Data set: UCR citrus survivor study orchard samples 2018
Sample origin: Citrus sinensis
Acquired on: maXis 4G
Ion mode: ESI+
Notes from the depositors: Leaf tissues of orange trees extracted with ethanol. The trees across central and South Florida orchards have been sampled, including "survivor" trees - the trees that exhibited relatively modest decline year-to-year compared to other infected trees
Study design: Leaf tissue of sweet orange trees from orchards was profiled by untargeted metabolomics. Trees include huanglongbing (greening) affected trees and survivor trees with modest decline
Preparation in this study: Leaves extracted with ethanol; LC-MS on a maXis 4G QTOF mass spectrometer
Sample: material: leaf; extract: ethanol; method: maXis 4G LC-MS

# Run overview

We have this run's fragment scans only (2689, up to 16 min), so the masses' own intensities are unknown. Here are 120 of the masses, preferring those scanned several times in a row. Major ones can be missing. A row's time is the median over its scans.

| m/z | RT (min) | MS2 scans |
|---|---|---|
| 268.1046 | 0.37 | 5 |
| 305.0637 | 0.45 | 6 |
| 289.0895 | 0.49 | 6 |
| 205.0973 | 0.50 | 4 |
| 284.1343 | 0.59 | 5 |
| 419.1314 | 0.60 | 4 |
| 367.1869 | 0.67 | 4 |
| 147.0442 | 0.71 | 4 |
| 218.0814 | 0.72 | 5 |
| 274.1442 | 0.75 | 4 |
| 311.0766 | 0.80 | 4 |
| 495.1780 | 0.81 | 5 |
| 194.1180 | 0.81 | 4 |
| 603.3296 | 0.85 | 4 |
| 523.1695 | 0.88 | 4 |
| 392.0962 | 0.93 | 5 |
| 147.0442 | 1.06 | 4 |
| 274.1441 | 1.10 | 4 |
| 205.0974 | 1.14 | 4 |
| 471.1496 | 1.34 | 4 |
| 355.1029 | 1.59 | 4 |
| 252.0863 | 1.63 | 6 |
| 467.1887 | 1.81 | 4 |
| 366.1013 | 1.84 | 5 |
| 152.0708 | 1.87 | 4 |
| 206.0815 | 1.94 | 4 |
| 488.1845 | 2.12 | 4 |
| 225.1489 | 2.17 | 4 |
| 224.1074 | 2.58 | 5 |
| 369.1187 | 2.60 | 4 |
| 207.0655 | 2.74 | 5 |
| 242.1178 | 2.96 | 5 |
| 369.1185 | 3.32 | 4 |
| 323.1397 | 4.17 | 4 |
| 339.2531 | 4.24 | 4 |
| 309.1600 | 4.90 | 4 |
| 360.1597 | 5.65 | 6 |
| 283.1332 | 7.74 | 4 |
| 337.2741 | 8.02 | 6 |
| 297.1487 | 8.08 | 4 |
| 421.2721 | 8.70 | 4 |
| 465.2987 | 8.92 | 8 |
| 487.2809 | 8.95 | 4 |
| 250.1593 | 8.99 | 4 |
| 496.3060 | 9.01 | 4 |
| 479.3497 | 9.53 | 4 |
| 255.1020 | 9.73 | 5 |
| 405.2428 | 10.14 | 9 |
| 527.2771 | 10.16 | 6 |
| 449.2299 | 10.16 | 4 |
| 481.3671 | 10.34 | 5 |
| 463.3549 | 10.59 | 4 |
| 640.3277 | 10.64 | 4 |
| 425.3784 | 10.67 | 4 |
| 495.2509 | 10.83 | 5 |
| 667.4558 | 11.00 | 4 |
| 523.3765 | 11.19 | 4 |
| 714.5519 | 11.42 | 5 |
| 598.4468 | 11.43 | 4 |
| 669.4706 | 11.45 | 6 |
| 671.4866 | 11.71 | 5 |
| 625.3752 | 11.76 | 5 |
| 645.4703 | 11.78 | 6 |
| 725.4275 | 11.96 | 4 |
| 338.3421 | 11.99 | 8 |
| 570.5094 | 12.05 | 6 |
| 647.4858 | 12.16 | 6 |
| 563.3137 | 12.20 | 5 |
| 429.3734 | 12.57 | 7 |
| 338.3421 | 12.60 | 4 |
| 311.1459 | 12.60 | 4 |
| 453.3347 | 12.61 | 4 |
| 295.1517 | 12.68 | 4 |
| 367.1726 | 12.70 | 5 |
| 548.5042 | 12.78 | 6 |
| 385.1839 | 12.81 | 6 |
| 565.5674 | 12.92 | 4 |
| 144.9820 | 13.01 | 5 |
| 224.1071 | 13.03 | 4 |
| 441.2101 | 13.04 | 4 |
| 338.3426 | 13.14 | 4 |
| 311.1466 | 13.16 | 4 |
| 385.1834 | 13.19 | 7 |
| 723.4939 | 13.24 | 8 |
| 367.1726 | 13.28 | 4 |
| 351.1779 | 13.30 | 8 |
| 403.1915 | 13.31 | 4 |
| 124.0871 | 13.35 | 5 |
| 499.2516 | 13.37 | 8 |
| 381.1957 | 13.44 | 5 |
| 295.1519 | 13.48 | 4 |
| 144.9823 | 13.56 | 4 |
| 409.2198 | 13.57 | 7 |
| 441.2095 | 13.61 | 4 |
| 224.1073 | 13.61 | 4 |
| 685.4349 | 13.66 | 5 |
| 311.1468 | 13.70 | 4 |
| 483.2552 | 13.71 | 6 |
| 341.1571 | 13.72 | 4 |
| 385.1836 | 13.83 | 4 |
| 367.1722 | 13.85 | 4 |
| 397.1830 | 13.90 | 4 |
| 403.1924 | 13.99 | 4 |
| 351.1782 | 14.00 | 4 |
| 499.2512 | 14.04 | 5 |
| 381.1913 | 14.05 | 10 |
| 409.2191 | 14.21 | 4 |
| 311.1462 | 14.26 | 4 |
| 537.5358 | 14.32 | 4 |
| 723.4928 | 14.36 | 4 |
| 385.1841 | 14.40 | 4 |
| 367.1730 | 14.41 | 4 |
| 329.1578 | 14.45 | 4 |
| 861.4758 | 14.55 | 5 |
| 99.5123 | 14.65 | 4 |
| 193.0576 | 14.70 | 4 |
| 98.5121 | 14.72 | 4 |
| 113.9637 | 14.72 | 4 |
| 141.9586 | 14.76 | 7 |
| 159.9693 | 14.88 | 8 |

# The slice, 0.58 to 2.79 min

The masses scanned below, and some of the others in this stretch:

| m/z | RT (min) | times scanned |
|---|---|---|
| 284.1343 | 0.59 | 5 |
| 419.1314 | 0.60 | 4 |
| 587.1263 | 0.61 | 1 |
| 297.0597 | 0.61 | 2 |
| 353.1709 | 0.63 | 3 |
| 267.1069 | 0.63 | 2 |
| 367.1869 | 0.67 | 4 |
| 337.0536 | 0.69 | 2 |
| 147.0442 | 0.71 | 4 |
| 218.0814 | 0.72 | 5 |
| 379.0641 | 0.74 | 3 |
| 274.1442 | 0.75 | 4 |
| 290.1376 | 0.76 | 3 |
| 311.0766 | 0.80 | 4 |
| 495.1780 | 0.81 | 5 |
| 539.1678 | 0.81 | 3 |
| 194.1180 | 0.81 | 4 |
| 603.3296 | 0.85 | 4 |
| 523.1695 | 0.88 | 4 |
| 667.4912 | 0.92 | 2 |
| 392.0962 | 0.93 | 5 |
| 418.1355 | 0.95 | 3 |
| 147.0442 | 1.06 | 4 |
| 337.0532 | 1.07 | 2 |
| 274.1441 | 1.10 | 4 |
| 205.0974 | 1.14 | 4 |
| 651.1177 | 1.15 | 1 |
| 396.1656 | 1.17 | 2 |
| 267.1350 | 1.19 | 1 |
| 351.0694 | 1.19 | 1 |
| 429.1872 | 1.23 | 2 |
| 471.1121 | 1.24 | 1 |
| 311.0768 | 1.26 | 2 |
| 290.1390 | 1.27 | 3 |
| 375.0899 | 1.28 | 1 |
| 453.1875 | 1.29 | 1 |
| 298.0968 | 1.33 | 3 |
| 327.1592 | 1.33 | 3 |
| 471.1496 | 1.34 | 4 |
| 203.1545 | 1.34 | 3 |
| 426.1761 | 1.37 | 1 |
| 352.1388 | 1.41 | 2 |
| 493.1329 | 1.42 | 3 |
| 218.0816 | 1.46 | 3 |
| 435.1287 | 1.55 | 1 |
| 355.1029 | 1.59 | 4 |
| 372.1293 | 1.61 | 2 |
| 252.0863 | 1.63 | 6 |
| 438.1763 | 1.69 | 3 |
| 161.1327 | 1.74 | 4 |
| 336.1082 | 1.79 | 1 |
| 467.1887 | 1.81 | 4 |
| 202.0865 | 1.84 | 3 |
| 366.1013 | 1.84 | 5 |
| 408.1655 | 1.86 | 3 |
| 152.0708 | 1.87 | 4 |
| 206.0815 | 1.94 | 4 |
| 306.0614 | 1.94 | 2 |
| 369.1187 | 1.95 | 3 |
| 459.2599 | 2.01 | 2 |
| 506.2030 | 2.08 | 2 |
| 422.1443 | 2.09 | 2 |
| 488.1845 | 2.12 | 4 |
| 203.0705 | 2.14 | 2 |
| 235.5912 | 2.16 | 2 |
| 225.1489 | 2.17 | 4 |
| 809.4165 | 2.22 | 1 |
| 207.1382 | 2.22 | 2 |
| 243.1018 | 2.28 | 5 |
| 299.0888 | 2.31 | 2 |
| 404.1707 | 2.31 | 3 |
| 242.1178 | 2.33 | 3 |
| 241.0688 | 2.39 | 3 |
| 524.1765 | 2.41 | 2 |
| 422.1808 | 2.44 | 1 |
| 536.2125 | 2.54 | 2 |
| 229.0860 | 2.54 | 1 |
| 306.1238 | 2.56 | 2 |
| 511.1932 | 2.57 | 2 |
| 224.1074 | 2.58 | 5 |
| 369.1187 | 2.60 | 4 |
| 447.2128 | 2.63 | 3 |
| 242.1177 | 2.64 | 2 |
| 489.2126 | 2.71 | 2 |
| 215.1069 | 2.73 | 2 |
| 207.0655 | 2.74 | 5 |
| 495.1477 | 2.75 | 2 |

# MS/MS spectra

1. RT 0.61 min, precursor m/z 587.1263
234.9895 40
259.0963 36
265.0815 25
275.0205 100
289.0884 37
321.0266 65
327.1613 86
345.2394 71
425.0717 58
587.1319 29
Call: Precursor loses C6H10O5 to 425.0717.

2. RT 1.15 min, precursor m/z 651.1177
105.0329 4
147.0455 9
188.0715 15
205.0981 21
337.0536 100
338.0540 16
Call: Best ion formula, uncertain: C26H28NaO18+. Likely class: Tannins.
Annotated peaks:
- m/z 337.0536 C13H14NaO9+
- m/z 105.0329 C7H5O+

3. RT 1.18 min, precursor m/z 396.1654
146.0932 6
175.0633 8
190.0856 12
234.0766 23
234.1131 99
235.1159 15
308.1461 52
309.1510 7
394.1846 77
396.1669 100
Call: C19H26NO8+; most likely C19H25NO8 as [M+H]+. No structure assigned.

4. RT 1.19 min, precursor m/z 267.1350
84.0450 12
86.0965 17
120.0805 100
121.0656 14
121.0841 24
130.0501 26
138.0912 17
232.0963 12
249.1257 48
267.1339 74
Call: C13H19N2O4+; most likely C13H18N2O4 as [M+H]+. No structure assigned. This scan alone may not settle the call.
Annotated peaks:
- m/z 267.1339 C13H19N2O4+ (precursor)
- m/z 232.0963 C13H14NO3+
- m/z 138.0912 C8H12NO+
- m/z 130.0501 C5H8NO3+
- m/z 121.0656 C8H9O+
- m/z 120.0805 C8H10N+
- m/z 86.0965 C5H12N+
- m/z 84.0450 C4H6NO+

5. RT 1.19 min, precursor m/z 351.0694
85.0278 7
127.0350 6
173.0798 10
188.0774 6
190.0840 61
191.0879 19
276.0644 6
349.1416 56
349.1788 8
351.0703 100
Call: Fragments with one fitting formula: 85.0278 C4H5O2+.

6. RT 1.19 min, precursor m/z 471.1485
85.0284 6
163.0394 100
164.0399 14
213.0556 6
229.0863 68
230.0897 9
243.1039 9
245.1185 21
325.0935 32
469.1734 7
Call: C21H27O12+; most likely C21H26O12 as [M+H]+. No structure assigned.
Chance of each structure for C21H26O12 [M+H]+:
- CC1OC(OCC2OC(Oc3ccc4ccc(=O)oc4c3)C(O)C(O)C2O)C(O)C(O)C1O: 0.52
- CC1OC(OC2C(Oc3ccc4ccc(=O)oc4c3)OC(CO)C(O)C2O)C(O)C(O)C1O: 0.04
- none of these: 0.44
Annotated peaks:
- m/z 325.0935 C15H17O8+
- m/z 245.1185 C15H17O3+
- m/z 229.0863 C14H13O3+
- m/z 213.0556 C13H9O3+
- m/z 163.0394 C9H7O3+
- m/z 85.0284 C4H5O2+

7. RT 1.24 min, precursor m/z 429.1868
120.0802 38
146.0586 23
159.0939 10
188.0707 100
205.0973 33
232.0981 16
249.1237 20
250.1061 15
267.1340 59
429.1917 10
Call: Precursor loses C6H10O5 to 267.1340, C6H12O6 to 249.1237. Fragments with one fitting formula: 120.0802 C8H10N+. Commonly read as 120.0802 (phenylalanine immonium), though other structures fit.

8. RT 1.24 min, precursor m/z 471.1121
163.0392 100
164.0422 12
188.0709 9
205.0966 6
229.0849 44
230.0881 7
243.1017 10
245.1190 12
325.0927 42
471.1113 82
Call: Unknown.

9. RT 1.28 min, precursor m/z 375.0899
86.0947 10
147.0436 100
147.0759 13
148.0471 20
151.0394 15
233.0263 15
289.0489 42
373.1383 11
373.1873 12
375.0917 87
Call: C13H20NaO11+; most likely C13H20O11 as [M+Na]+. No structure assigned. This scan alone may not settle the call.
Chance of each structure for C13H20O11 [M+Na]+:
- CC(C)(OC1OC(COC(=O)CC(=O)O)C(O)C(O)C1O)C(=O)O (in silico): 0.10
- none of these: 0.90
Annotated peaks:
- m/z 375.0917 C13H20NaO11+ (precursor)
- m/z 233.0263 C6H10NaO8+
- m/z 151.0394 C8H7O3+
- m/z 147.0436 C9H7O2+

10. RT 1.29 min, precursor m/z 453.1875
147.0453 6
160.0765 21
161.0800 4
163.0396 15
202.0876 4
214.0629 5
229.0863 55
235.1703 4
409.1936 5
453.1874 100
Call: Best ion formula, uncertain: C24H30NaO7+. This scan alone may not settle the call.
Annotated peaks:
- m/z 453.1874 C24H30NaO7+ (precursor)
- m/z 235.1703 C15H23O2+
- m/z 229.0863 C14H13O3+
- m/z 163.0396 C9H7O3+

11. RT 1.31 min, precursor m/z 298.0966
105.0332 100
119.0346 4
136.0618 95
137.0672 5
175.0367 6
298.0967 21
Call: [M+H]+ of C11H15N5O3S, probably 5'-methylthioadenosine, CSCC1OC(n2cnc3c(N)ncnc32)C(O)C1O.
Chance of each structure for C11H15N5O3S [M+H]+:
- 5'-methylthioadenosine, CSCC1OC(n2cnc3c(N)ncnc32)C(O)C1O: 0.78
- none of these: 0.22
Annotated peaks:
- m/z 298.0967 C11H16N5O3S+ (precursor)
- m/z 136.0618 C5H6N5+ protonated adenine
- m/z 119.0346 C5H3N4+
- m/z 105.0332 C7H5O+

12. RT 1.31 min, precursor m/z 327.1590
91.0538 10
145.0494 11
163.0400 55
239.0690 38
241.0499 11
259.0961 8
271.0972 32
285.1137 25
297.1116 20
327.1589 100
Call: C20H23O4+; most likely C20H22O4 as [M+H]+. No structure assigned.
Chance of each structure for C20H22O4 [M+H]+:
- C=CC(C)(C)c1c(OC)c2c(c3ccc(=O)oc13)OC(C)(C)C=C2: 0.10
- Dentatin, C=CC(C)(C)c1c2c(c(OC)c3ccc(=O)oc13)C=CC(C)(C)O2: 0.08
- none of these: 0.82
Annotated peaks:
- m/z 327.1589 C20H23O4+ (precursor)
- m/z 297.1116 C18H17O4+
- m/z 285.1137 C17H17O4+
- m/z 271.0972 C16H15O4+
- m/z 259.0961 C15H15O4+
- m/z 241.0499 C14H9O4+
- m/z 163.0400 C9H7O3+
- m/z 145.0494 C6H9O4+
- m/z 91.0538 C7H7+

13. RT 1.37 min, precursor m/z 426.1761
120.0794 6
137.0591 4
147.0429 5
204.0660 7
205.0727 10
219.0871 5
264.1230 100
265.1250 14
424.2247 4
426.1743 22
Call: C20H28NO9+; most likely C20H27NO9 as [M+H]+. No structure assigned.
Annotated peaks:
- m/z 426.1743 C20H28NO9+ (precursor)
- m/z 264.1230 C14H18NO4+
- m/z 219.0871 C9H15O6+
- m/z 204.0660 C11H10NO3+
- m/z 137.0591 C8H9O2+

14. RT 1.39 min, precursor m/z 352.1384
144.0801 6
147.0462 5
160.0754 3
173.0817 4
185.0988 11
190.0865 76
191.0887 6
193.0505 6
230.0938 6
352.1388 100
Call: C17H22NO7+; most likely C17H21NO7 as [M+H]+. No structure assigned. This scan alone may not settle the call.
Chance of each structure for C17H21NO7 [M+H]+:
- Cn1c(=O)cc(COC2OC(CO)C(O)C(O)C2O)c2ccccc21 (in silico): 0.07
- Cn1c(COC2OC(CO)C(O)C(O)C2O)cc(=O)c2ccccc21 (in silico): 0.06
- none of these: 0.87
Annotated peaks:
- m/z 352.1388 C17H22NO7+ (precursor)
- m/z 193.0505 C10H9O4+
- m/z 190.0865 C11H12NO2+
- m/z 173.0817 C8H13O4+
- m/z 160.0754 C10H10NO+
- m/z 144.0801 C10H10N+

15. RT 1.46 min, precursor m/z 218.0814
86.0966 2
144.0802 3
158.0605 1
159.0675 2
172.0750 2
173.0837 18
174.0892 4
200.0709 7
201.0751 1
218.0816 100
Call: Tentatively 2-(1-methyl-4-oxoquinolin-2-yl)acetic acid, Cn1c(CC(=O)O)cc(=O)c2ccccc21 (C12H11NO3, [M+H]+).
Chance of each structure for C12H11NO3 [M+H]+:
- 2-(1-methyl-4-oxoquinolin-2-yl)acetic acid, Cn1c(CC(=O)O)cc(=O)c2ccccc21: 0.56
- 2-(1-methyl-2-oxoquinolin-4-yl)acetic acid, Cn1c(=O)cc(CC(=O)O)c2ccccc21: 0.06
- none of these: 0.38
Annotated peaks:
- m/z 218.0816 C12H12NO3+ (precursor)
- m/z 200.0709 C12H10NO2+
- m/z 173.0837 C11H11NO+•
- m/z 172.0750 C11H10NO+
- m/z 158.0605 C10H8NO+
- m/z 144.0802 C10H10N+

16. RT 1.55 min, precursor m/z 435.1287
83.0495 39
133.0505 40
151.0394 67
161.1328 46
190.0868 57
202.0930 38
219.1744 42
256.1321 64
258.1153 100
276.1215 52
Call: The ion is C21H23O10+. This scan alone may not settle the call.

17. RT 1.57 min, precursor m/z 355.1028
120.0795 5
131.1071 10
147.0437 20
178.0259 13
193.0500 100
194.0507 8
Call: C16H19O9+; most likely C16H18O9 as [M+H]+. No structure assigned. This scan alone may not settle the call.
Chance of each structure for C16H18O9 [M+H]+:
- Scopolin, COc1cc2ccc(=O)oc2cc1OC1OC(CO)C(O)C(O)C1O: 0.20
- Magnolioside, COc1cc2oc(=O)ccc2cc1OC1OC(CO)C(O)C(O)C1O: 0.05
- COc1cc2ccc(OC3OC(CO)C(O)C(O)C3O)cc2oc1=O: 0.03
- none of these: 0.72
Annotated peaks:
- m/z 193.0500 C10H9O4+
- m/z 178.0259 C9H6O4+•
- m/z 147.0437 C9H7O2+

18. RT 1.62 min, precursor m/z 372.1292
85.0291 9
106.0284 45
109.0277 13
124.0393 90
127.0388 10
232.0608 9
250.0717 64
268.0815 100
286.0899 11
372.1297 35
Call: Elutes with scan 17, and the two masses fit one molecule, C16H18O9, as [M+H]+ there and [M+NH4]+ here. So this ion is probably C16H22NO9+.
Chance of each structure for C16H21NO9 [M+H]+:
- CC(C)(OC1OC(COC(=O)c2cccnc2)C(O)C(O)C1O)C(=O)O (in silico): 0.13
- none of these: 0.87
Annotated peaks:
- m/z 372.1297 C16H22NO9+ (precursor)
- m/z 268.0815 C12H14NO6+
- m/z 250.0717 C12H12NO5+
- m/z 127.0388 C6H7O3+
- m/z 124.0393 C6H6NO2+
- m/z 109.0277 C6H5O2+
- m/z 106.0284 C6H4NO+
- m/z 85.0291 C4H5O2+

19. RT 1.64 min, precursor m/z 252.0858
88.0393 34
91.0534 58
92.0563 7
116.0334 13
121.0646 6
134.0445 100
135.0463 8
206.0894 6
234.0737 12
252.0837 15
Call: C12H14NO5+; most likely C12H13NO5 as [M+H]+. No structure assigned. This scan alone may not settle the call.
Chance of each structure for C12H13NO5 [M+H]+:
- n-carboxyacetyl-d-phenylalanine, O=C(O)CC(=O)NC(Cc1ccccc1)C(=O)O: 0.25
- none of these: 0.75
Annotated peaks:
- m/z 134.0445 C4H8NO4+
- m/z 121.0646 C8H9O+
- m/z 116.0334 C4H6NO3+
- m/z 91.0534 C7H7+
- m/z 88.0393 C3H6NO2+

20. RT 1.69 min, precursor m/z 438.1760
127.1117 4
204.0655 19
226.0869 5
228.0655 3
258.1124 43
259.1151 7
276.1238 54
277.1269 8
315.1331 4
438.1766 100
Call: C21H28NO9+; most likely C21H27NO9 as [M+H]+. No structure assigned.
Annotated peaks:
- m/z 438.1766 C21H28NO9+ (precursor)
- m/z 276.1238 C15H18NO4+
- m/z 258.1124 C15H16NO3+
- m/z 228.0655 C13H10NO3+
- m/z 226.0869 C14H12NO2+
- m/z 204.0655 C11H10NO3+
- m/z 127.1117 C8H15O+

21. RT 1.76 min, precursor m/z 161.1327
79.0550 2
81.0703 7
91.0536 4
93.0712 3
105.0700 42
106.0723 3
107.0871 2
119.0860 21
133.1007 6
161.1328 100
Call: The ion is C12H17+.
Chance of each structure for C12H18O [M+H-H2O]+:
- 1-ethenyl-2-methyl-5-prop-1-en-2-ylcyclohex-2-en-1-ol, C=CC1(O)CC(C(=C)C)CC=C1C: 0.06
- CC1(C)C2CC=C(C3(O)CC3)C1C2: 0.06
- 3-(6,6-dimethyl-2-bicyclo[3.1.1]hept-2-enyl)prop-2-en-1-ol, CC1(C)C2CC=C(C=CCO)C1C2: 0.04
- 4,7-dimethyl-2,3,4,4a,5,6-hexahydronaphthalen-2-ol, CC1=CC2=CC(O)CC(C)C2CC1: 0.03
- none of these: 0.81
Annotated peaks:
- m/z 161.1328 C12H17+ (precursor)
- m/z 133.1007 C10H13+
- m/z 119.0860 C9H11+
- m/z 105.0700 C8H9+
- m/z 91.0536 C7H7+
- m/z 81.0703 C6H9+
- m/z 79.0550 C6H7+

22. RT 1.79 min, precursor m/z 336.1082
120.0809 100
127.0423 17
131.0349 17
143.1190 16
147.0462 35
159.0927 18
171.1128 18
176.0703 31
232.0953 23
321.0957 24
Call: Fragments with one fitting formula: 120.0809 C8H10N+. Commonly read as 120.0809 (phenylalanine immonium), though other structures fit.

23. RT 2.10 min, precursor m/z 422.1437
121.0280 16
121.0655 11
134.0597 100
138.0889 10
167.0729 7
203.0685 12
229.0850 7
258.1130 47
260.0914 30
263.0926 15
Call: C20H24NO9+; most likely C20H23NO9 as [M+H]+. No structure assigned.
Annotated peaks:
- m/z 263.0926 C14H15O5+
- m/z 260.0914 C14H14NO4+
- m/z 258.1130 C15H16NO3+
- m/z 134.0597 C8H8NO+
- m/z 121.0655 C8H9O+
- m/z 121.0280 C7H5O2+

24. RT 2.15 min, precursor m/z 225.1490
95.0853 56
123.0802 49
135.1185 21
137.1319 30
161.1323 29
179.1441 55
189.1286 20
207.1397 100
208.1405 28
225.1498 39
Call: The ion is C13H21O3+. This scan alone may not settle the call.
Annotated peaks:
- m/z 225.1498 C13H21O3+ (precursor)
- m/z 189.1286 C13H17O+
- m/z 179.1441 C12H19O+
- m/z 161.1323 C12H17+
- m/z 137.1319 C10H17+
- m/z 123.0802 C8H11O+
- m/z 95.0853 C7H11+

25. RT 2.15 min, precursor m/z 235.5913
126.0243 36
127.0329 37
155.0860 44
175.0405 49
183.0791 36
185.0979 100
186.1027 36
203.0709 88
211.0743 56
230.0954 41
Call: Unknown.

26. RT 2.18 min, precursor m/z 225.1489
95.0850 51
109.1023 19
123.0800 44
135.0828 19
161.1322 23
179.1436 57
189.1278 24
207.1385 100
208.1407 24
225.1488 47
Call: C13H21O3+; most likely C13H20O3 as [M+H]+. No structure assigned.
Annotated peaks:
- m/z 225.1488 C13H21O3+ (precursor)
- m/z 207.1385 C13H19O2+
- m/z 189.1278 C13H17O+
- m/z 179.1436 C12H19O+
- m/z 161.1322 C12H17+
- m/z 123.0800 C8H11O+
- m/z 95.0850 C7H11+

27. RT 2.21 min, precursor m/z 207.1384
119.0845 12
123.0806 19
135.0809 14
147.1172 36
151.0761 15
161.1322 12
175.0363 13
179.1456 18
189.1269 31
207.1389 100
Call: Elutes with scan 26, and the two masses fit one molecule, C13H20O3, as [M+H]+ there and [M+H-H2O]+ here. So this ion is probably C13H19O2+.
Chance of each structure for C13H18O2 [M+H]+:
- CC1=CCC2(O1)C(C)=CC(=O)CC2(C)C: 0.12
- C=CCC1C(=O)C2CCC1(C)C(C=O)C2: 0.03
- none of these: 0.85
Annotated peaks:
- m/z 207.1389 C13H19O2+ (precursor)
- m/z 189.1269 C13H17O+
- m/z 161.1322 C12H17+
- m/z 151.0761 C9H11O2+
- m/z 147.1172 C11H15+
- m/z 135.0809 C9H11O+
- m/z 123.0806 C8H11O+

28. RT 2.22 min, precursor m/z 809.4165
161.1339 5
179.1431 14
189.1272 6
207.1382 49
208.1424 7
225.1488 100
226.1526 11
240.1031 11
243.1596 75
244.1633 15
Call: Best ion formula, uncertain: C38H65O18+.
Annotated peaks:
- m/z 243.1596 C13H23O4+
- m/z 225.1488 C13H21O3+
- m/z 207.1382 C13H19O2+
- m/z 189.1272 C13H17O+
- m/z 179.1431 C12H19O+

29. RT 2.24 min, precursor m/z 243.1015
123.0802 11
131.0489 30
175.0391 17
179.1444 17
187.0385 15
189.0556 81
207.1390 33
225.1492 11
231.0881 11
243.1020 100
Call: The ion is C15H15O3+.
Annotated peaks:
- m/z 243.1020 C15H15O3+ (precursor)
- m/z 189.0556 C11H9O3+
- m/z 187.0385 C11H7O3+
- m/z 175.0391 C10H7O3+
- m/z 131.0489 C9H7O+
- m/z 123.0802 C8H11O+

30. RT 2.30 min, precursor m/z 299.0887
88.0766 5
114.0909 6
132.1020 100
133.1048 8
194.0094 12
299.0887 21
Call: C13H19N2O2S2+; most likely C13H18N2O2S2 as [M+H]+. No structure assigned.
Chance of each structure for C13H18N2O2S2 [M+H]+:
- OCCN(CCO)CCSc1nc2ccccc2s1 (in silico): 0.21
- none of these: 0.79
Annotated peaks:
- m/z 299.0887 C13H19N2O2S2+ (precursor)
- m/z 194.0094 C9H8NS2+
- m/z 132.1020 C6H14NO2+
- m/z 114.0909 C6H12NO+
- m/z 88.0766 C4H10NO+

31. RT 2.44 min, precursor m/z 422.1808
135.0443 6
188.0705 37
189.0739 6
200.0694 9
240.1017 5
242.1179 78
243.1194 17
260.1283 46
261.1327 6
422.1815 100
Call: C21H28NO8+; most likely C21H27NO8 as [M+H]+. No structure assigned.
Annotated peaks:
- m/z 422.1815 C21H28NO8+ (precursor)
- m/z 260.1283 C15H18NO3+
- m/z 242.1179 C15H16NO2+
- m/z 240.1017 C15H14NO2+
- m/z 188.0705 C11H10NO2+
- m/z 135.0443 C8H7O2+

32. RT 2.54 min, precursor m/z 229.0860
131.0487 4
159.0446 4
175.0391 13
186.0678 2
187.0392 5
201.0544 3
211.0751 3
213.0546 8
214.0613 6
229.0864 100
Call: C14H13O3+; most likely C14H12O3 as [M+H]+. No structure assigned.
Chance of each structure for C14H12O3 [M+H]+:
- Seselin, CC1(C)C=Cc2c(ccc3ccc(=O)oc23)O1: 0.19
- Xanthyletin, CC1(C)C=Cc2cc3ccc(=O)oc3cc2O1: 0.11
- none of these: 0.70
Annotated peaks:
- m/z 229.0864 C14H13O3+ (precursor)
- m/z 213.0546 C13H9O3+
- m/z 211.0751 C14H11O2+
- m/z 201.0544 C12H9O3+
- m/z 187.0392 C11H7O3+
- m/z 186.0678 C12H10O2+•
- m/z 175.0391 C10H7O3+
- m/z 159.0446 C10H7O2+
- m/z 131.0487 C9H7O+

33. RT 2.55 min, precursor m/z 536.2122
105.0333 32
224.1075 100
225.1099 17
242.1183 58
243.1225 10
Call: Best ion formula, uncertain: C26H34NO11+.
Annotated peaks:
- m/z 242.1183 C15H16NO2+
- m/z 224.1075 C15H14NO+
- m/z 105.0333 C7H5O+

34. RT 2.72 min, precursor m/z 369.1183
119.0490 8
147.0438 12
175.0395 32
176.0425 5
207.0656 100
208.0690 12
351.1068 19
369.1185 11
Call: The ion is C17H21O9+.
Annotated peaks:
- m/z 369.1185 C17H21O9+ (precursor)
- m/z 351.1068 C17H19O8+
- m/z 207.0656 C11H11O4+
- m/z 175.0395 C10H7O3+
- m/z 147.0438 C9H7O2+
- m/z 119.0490 C8H7O+

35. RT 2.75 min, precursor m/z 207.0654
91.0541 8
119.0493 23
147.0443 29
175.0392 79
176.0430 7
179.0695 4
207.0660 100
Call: The ion is C11H11O4+.
Annotated peaks:
- m/z 207.0660 C11H11O4+ (precursor)
- m/z 179.0695 C10H11O3+
- m/z 175.0392 C10H7O3+
- m/z 147.0443 C9H7O2+
- m/z 119.0493 C8H7O+
- m/z 91.0541 C7H7+

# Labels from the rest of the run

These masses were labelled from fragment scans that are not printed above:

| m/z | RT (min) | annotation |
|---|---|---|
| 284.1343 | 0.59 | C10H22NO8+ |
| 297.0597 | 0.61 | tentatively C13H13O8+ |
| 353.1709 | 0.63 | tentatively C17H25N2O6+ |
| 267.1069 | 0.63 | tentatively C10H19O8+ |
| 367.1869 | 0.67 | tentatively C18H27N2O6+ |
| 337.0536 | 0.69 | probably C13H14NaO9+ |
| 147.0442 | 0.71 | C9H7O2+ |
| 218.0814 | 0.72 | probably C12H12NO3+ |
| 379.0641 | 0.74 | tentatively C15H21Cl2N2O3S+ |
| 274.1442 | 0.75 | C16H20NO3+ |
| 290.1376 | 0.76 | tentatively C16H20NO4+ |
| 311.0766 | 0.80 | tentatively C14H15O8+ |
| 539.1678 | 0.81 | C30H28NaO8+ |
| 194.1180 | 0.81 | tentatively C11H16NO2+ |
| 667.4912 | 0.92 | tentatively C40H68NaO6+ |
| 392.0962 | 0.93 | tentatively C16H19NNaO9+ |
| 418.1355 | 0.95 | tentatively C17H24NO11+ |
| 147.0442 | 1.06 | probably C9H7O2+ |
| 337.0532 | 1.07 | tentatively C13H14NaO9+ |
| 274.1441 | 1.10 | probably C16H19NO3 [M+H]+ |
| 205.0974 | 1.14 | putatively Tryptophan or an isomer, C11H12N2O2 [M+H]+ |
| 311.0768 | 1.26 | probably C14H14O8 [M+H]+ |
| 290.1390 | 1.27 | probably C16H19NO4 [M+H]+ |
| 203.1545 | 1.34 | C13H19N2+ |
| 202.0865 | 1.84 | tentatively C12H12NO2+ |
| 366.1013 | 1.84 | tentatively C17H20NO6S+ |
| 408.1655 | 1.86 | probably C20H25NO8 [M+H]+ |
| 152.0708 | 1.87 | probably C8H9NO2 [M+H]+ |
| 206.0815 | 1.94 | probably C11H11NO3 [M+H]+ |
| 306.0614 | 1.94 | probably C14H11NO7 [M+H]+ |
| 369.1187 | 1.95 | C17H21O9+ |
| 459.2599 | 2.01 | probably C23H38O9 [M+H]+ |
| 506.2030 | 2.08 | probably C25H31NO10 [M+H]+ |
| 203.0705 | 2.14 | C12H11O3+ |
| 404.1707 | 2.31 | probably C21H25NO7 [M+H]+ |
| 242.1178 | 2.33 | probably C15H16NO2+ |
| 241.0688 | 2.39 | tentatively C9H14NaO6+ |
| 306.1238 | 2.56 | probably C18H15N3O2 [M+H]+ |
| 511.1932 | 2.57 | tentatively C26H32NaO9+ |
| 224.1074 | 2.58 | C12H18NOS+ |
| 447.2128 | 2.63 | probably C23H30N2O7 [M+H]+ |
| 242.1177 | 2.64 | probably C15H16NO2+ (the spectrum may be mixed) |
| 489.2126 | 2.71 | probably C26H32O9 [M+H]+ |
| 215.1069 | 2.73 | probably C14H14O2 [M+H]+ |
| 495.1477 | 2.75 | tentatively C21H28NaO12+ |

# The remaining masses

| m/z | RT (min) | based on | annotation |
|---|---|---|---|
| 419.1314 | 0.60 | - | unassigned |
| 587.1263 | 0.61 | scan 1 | unassigned |
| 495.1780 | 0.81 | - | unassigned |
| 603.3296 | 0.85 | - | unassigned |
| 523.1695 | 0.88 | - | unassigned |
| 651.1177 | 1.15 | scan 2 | tentatively C26H28NaO18+ |
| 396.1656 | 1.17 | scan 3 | probably C19H25NO8 [M+H]+ |
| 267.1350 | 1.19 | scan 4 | probably C13H18N2O4 [M+H]+ |
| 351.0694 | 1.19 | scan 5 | unassigned |
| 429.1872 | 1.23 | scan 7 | unassigned |
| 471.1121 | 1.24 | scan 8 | unassigned |
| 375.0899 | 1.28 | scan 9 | probably C13H20O11 [M+Na]+ |
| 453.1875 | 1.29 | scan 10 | tentatively C24H30NaO7+ |
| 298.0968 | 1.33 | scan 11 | likely 5'-methylthioadenosine, C11H15N5O3S [M+H]+ |
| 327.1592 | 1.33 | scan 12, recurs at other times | probably C20H22O4 [M+H]+ (perhaps background, or a peak's tail) |
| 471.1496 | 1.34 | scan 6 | probably C21H26O12 [M+H]+ |
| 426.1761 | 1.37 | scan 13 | probably C20H27NO9 [M+H]+ |
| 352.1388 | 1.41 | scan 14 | probably C17H21NO7 [M+H]+ |
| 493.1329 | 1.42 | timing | probably [M+Na]+ of the molecule that gives 471.1496 (C21H26O12) |
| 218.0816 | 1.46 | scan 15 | tentatively 2-(1-methyl-4-oxoquinolin-2-yl)acetic acid, C12H11NO3 [M+H]+ |
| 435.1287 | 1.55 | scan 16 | probably C21H23O10+ |
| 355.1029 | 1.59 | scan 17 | probably C16H18O9 [M+H]+ |
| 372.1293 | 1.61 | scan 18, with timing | probably [M+NH4]+ of the molecule that gives 355.1029 (C16H18O9) |
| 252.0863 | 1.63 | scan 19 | probably C12H13NO5 [M+H]+ |
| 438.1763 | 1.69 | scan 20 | probably C21H27NO9 [M+H]+ |
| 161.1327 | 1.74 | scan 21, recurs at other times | C12H17+ (perhaps background, or a peak's tail) |
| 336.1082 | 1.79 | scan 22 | unassigned |
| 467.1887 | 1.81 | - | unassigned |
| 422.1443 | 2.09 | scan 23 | probably C20H23NO9 [M+H]+ |
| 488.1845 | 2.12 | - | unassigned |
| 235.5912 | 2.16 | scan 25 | unassigned |
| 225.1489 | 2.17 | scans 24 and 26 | probably C13H20O3 [M+H]+ |
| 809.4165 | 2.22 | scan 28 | tentatively C38H65O18+ |
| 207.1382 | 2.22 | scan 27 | probably C13H19O2+ |
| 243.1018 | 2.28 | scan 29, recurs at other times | C15H15O3+ (perhaps background, or a peak's tail) |
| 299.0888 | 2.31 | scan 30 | probably C13H18N2O2S2 [M+H]+ |
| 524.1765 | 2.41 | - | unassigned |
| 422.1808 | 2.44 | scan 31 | probably C21H27NO8 [M+H]+ |
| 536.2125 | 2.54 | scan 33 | tentatively C26H34NO11+ |
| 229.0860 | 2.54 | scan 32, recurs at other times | probably C14H12O3 [M+H]+ (perhaps background, or a peak's tail) |
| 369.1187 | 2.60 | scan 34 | C17H21O9+ |
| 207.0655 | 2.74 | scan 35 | C11H11O4+ |

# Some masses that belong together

- At 1.34 min, 2 masses probably come from one molecule, C21H26O12: 471.1496 [M+H]+ and 493.1329 [M+Na]+.
- At 1.59 min, 2 masses probably come from one molecule, C16H18O9: 355.1029 [M+H]+ and 372.1293 [M+NH4]+.